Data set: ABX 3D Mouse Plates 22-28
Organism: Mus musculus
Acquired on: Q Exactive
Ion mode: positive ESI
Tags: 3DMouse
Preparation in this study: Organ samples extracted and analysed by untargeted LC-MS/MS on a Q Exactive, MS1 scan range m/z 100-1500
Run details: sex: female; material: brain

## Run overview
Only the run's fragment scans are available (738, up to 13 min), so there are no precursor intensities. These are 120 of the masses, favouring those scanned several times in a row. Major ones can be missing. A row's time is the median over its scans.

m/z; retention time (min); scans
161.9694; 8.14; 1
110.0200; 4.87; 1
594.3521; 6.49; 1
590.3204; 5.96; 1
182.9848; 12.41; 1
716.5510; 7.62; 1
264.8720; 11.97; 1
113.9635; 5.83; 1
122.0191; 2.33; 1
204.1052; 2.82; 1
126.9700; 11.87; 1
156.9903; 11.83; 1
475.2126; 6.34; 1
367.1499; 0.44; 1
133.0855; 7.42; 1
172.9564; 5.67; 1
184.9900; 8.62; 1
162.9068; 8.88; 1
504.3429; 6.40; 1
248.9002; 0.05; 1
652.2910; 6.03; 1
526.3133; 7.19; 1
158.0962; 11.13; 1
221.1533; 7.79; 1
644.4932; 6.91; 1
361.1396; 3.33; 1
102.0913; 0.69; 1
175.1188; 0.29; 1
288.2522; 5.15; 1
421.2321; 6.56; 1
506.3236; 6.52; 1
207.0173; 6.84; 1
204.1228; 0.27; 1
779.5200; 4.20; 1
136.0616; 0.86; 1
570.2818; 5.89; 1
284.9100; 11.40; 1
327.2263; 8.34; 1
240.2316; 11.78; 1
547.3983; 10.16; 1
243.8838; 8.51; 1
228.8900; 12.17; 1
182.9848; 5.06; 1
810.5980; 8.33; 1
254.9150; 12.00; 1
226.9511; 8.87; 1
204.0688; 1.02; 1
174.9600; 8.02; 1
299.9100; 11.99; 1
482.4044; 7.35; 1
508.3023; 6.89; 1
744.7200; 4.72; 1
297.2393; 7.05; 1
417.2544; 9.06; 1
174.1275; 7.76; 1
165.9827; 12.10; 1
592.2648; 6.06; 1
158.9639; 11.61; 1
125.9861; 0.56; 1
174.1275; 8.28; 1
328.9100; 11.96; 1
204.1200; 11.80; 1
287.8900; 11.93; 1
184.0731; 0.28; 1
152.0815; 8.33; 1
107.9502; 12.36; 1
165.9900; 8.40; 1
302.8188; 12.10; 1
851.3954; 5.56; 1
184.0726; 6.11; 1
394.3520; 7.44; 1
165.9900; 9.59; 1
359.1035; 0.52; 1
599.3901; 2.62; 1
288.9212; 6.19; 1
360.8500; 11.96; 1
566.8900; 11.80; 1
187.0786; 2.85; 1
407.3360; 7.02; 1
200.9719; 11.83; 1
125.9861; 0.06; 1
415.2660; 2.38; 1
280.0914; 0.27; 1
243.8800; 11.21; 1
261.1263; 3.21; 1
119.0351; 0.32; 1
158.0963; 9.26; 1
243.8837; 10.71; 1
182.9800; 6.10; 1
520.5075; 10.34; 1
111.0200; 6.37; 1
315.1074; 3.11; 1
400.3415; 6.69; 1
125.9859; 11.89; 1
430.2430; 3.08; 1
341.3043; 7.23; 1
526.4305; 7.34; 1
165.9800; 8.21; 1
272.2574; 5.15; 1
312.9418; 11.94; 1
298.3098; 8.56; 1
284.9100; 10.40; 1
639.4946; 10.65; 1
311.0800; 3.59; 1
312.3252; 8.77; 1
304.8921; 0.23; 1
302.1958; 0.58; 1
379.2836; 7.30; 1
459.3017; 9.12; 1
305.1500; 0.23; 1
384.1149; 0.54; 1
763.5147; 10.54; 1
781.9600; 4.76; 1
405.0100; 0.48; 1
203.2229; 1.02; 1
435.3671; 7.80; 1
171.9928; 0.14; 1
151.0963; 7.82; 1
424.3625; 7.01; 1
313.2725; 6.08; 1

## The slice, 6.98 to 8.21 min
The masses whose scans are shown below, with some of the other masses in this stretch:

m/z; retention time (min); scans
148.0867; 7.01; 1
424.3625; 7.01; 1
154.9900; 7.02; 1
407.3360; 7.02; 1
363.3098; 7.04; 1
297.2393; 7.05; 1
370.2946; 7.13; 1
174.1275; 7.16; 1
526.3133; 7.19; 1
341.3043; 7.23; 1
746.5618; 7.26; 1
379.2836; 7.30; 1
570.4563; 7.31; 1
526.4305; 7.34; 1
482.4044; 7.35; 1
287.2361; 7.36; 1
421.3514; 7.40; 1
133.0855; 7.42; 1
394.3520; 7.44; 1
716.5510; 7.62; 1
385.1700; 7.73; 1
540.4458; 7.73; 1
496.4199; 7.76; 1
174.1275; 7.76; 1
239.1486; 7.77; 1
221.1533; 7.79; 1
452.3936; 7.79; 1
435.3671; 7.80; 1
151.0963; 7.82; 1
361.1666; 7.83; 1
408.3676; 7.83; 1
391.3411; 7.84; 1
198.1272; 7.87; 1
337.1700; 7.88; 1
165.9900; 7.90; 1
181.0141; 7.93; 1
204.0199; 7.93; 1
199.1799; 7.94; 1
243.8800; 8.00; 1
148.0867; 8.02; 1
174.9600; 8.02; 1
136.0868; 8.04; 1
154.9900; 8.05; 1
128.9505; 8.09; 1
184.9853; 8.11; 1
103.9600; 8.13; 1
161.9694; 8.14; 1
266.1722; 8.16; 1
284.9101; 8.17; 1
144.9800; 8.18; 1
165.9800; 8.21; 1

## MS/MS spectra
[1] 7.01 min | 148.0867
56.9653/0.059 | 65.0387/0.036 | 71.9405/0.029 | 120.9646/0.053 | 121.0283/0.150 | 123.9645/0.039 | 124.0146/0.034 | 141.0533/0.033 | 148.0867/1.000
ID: The ion is C8H10N3+. This scan alone may not settle the call.

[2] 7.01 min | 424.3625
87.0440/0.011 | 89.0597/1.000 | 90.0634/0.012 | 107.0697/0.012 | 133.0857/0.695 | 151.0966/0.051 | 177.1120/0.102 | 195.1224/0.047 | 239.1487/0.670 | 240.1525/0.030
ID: [M+NH4]+ of C22H46O6; probably Laureth-5, CCCCCCCCCCCCOCCOCCOCCOCCOCCO or a near isomer. Estimated probability 0.78.
Chance of each structure for C22H46O6 [M+NH4]+: Laureth-5, CCCCCCCCCCCCOCCOCCOCCOCCOCCO 0.49 | CCCCCCCCCCC(C)OCCOCCOCCOCCOCCO 0.17 | CCCCCCCCCC(CC)OCCOCCOCCOCCOCCO 0.09 | CCCCCCCC(CCCC)OCCOCCOCCOCCOCCO 0.04 | not listed 0.21
Fragment ions: 151.0966 C6H15O4+ | 195.1224 C8H19O5+ | 239.1487 C10H23O6+

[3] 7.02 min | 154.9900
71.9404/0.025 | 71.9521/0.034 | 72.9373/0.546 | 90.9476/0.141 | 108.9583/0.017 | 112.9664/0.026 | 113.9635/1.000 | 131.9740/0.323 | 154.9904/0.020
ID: Reads as inorganic or metal-containing ion. Estimated probability 0.80.

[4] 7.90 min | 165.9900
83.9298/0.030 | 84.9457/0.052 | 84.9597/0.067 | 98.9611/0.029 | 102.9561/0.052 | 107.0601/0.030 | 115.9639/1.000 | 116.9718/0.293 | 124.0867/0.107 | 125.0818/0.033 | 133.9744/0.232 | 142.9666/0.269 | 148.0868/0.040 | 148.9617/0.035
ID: Reads as inorganic or metal-containing ion. Estimated probability 0.80.

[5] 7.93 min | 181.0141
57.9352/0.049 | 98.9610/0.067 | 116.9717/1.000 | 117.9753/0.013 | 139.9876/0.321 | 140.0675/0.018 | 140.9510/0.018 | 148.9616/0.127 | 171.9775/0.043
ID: Reads as inorganic or metal-containing ion. Estimated probability 0.80.

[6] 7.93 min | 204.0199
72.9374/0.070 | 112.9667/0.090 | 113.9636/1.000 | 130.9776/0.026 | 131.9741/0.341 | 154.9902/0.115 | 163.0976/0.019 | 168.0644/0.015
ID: Reads as inorganic or metal-containing ion. Estimated probability 0.80.

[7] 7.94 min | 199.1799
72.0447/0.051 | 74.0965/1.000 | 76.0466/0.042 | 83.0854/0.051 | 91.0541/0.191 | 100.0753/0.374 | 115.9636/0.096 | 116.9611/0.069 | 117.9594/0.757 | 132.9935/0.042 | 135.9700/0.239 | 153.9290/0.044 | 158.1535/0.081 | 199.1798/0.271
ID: Ion C11H23N2O+, likely [M+H]+ of C11H22N2O; structure open. Estimated probability 0.76. Likely class: Organic carbonic acids and derivatives.
Chance of each structure for C11H22N2O [M+H]+: 3-cyclohexyl-1,1-diethylurea, CCN(CC)C(=O)NC1CCCCC1 0.49 | not listed 0.51
Fragment ions: 72.0447 C3H6NO+ | 74.0965 C4H12N+ | 83.0854 C6H11+ | 91.0541 C7H7+ | 100.0753 C5H10NO+ | 158.1535 C9H20NO+ | 199.1798 precursor

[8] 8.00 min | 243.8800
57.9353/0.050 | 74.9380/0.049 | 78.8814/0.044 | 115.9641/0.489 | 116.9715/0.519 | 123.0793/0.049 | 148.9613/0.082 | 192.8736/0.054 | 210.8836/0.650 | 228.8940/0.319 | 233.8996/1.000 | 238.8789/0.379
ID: Reads as inorganic or metal-containing ion. Estimated probability 0.80.

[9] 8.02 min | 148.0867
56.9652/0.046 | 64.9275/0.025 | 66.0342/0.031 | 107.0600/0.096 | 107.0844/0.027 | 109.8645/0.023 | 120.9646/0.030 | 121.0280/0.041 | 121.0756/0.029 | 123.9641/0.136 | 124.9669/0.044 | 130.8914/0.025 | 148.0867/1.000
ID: Tentative composition C8H10N3+.

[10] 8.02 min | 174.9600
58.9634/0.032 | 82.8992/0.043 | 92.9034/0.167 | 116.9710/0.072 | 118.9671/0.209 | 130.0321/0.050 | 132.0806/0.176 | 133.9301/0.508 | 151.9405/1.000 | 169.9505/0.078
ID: Reads as inorganic or metal-containing ion. Estimated probability 0.80.

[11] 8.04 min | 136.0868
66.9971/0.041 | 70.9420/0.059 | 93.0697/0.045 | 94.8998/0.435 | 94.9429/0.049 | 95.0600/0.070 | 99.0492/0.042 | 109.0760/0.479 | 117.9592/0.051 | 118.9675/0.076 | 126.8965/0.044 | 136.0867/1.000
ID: The ion is C7H10N3+.

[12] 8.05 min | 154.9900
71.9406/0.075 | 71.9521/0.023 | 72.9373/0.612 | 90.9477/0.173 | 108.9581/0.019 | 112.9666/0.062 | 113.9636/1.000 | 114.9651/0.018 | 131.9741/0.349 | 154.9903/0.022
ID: Reads as inorganic or metal-containing ion. Estimated probability 0.80.

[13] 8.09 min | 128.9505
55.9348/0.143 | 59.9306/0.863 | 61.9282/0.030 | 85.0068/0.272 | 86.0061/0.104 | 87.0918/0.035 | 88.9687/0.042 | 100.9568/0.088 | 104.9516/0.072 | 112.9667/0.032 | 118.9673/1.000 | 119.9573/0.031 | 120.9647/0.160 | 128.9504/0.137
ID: Reads as inorganic or metal-containing ion. Estimated probability 0.80.

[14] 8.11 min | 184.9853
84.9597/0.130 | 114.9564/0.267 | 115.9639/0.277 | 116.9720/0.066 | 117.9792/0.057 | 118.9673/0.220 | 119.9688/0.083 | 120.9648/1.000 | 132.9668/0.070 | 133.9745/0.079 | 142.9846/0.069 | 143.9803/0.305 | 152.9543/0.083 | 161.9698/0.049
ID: Reads as inorganic or metal-containing ion. Estimated probability 0.80.

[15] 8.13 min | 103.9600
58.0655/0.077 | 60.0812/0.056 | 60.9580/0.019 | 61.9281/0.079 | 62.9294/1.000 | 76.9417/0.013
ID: Reads as inorganic or metal-containing ion. This scan alone may not settle the call. Estimated probability 0.78.

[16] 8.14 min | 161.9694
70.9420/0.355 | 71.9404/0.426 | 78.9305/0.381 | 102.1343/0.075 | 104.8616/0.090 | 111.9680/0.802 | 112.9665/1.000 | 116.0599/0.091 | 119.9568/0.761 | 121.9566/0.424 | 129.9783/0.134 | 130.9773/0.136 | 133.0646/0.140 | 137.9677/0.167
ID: Reads as inorganic or metal-containing ion. Estimated probability 0.80.

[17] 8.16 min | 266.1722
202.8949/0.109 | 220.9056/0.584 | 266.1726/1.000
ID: Reads as inorganic or metal-containing ion. This scan alone may not settle the call. Estimated probability 0.78.

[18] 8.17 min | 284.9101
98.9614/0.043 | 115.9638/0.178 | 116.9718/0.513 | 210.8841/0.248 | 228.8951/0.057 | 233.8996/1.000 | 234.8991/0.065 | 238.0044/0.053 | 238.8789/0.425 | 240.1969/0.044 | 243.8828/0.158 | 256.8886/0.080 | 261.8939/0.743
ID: Reads as inorganic or metal-containing ion. Estimated probability 0.80.

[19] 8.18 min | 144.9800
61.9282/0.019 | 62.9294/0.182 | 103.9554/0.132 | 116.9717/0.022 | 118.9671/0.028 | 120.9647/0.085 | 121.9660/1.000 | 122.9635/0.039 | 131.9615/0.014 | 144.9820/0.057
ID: Reads as inorganic or metal-containing ion. Estimated probability 0.80.

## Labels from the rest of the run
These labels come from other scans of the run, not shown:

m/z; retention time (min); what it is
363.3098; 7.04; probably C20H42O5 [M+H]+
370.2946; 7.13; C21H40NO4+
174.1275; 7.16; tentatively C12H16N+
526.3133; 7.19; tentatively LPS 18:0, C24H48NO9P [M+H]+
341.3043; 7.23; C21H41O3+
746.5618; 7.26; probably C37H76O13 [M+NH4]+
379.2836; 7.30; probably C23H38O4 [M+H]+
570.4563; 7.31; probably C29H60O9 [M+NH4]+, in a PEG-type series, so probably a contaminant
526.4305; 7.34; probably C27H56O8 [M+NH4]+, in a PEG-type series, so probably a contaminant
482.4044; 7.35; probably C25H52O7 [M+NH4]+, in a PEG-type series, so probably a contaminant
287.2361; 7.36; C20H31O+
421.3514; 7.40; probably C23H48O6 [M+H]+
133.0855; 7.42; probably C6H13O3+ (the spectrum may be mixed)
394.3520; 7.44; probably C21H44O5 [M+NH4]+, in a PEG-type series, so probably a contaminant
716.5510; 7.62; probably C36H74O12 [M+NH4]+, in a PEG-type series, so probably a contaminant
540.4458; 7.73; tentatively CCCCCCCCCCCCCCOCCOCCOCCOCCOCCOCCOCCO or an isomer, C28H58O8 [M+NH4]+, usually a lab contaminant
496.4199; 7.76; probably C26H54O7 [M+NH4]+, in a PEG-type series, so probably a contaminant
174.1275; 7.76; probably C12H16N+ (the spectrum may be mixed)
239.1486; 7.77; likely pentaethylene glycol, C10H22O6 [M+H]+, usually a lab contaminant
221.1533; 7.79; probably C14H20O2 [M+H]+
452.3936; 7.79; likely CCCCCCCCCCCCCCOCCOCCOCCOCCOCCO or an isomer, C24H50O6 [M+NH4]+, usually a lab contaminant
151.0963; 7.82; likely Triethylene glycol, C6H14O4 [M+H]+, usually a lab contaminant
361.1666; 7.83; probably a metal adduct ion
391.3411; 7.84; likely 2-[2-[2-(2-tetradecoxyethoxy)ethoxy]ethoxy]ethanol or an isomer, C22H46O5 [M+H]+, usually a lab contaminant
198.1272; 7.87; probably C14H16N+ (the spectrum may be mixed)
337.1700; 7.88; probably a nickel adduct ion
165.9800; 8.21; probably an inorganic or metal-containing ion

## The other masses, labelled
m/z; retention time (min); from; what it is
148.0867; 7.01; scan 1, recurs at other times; probably C8H10N3+ (perhaps background, or a peak's tail)
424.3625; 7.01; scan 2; likely Laureth-5 or an isomer, C22H46O6 [M+NH4]+, usually a lab contaminant
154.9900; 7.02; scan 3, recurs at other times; probably an inorganic or metal-containing ion (perhaps background, or a peak's tail)
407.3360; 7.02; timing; probably [M+H]+ of the molecule that gives 424.3625 (likely Laureth-5 or an isomer), usually a lab contaminant
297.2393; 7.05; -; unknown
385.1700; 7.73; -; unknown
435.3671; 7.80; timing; probably [M+H]+ of the molecule that gives 452.3936 (likely CCCCCCCCCCCCCCOCCOCCOCCOCCOCCO or an isomer), usually a lab contaminant
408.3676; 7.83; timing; probably [M+NH4]+ of the molecule that gives 391.3411 (C22H46O5), usually a lab contaminant
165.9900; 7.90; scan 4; probably an inorganic or metal-containing ion
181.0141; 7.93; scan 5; probably an inorganic or metal-containing ion
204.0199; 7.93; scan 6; probably an inorganic or metal-containing ion
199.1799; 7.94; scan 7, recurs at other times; probably C11H22N2O [M+H]+ (perhaps background, or a peak's tail)
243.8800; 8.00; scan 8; probably an inorganic or metal-containing ion
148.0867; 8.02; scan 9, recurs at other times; tentatively C8H10N3+ (perhaps background, or a peak's tail)
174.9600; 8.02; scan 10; probably an inorganic or metal-containing ion
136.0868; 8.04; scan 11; probably C7H10N3+
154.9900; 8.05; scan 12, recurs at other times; probably an inorganic or metal-containing ion (perhaps background, or a peak's tail)
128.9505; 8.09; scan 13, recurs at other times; probably an inorganic or metal-containing ion (perhaps background, or a peak's tail)
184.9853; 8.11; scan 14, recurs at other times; probably an inorganic or metal-containing ion (perhaps background, or a peak's tail)
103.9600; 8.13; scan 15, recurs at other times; probably an inorganic or metal-containing ion (perhaps background, or a peak's tail)
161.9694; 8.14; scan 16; probably an inorganic or metal-containing ion
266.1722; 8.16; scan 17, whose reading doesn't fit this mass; unknown
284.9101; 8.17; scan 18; probably an inorganic or metal-containing ion
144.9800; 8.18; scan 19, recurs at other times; probably an inorganic or metal-containing ion (perhaps background, or a peak's tail)

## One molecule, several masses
- At 7.01 min, 2 masses probably come from one molecule, likely Laureth-5 or an isomer (C22H46O6), usually a lab contaminant: 424.3625 [M+NH4]+ and 407.3360 [M+H]+.
- At 7.79 min, 2 masses probably come from one molecule, likely CCCCCCCCCCCCCCOCCOCCOCCOCCOCCO or an isomer (C24H50O6), usually a lab contaminant: 452.3936 [M+NH4]+ and 435.3671 [M+H]+.
- At 7.84 min, 2 masses probably come from one molecule, likely 2-[2-[2-(2-tetradecoxyethoxy)ethoxy]ethoxy]ethanol or an isomer (C22H46O5), usually a lab contaminant: 391.3411 [M+H]+ and 408.3676 [M+NH4]+.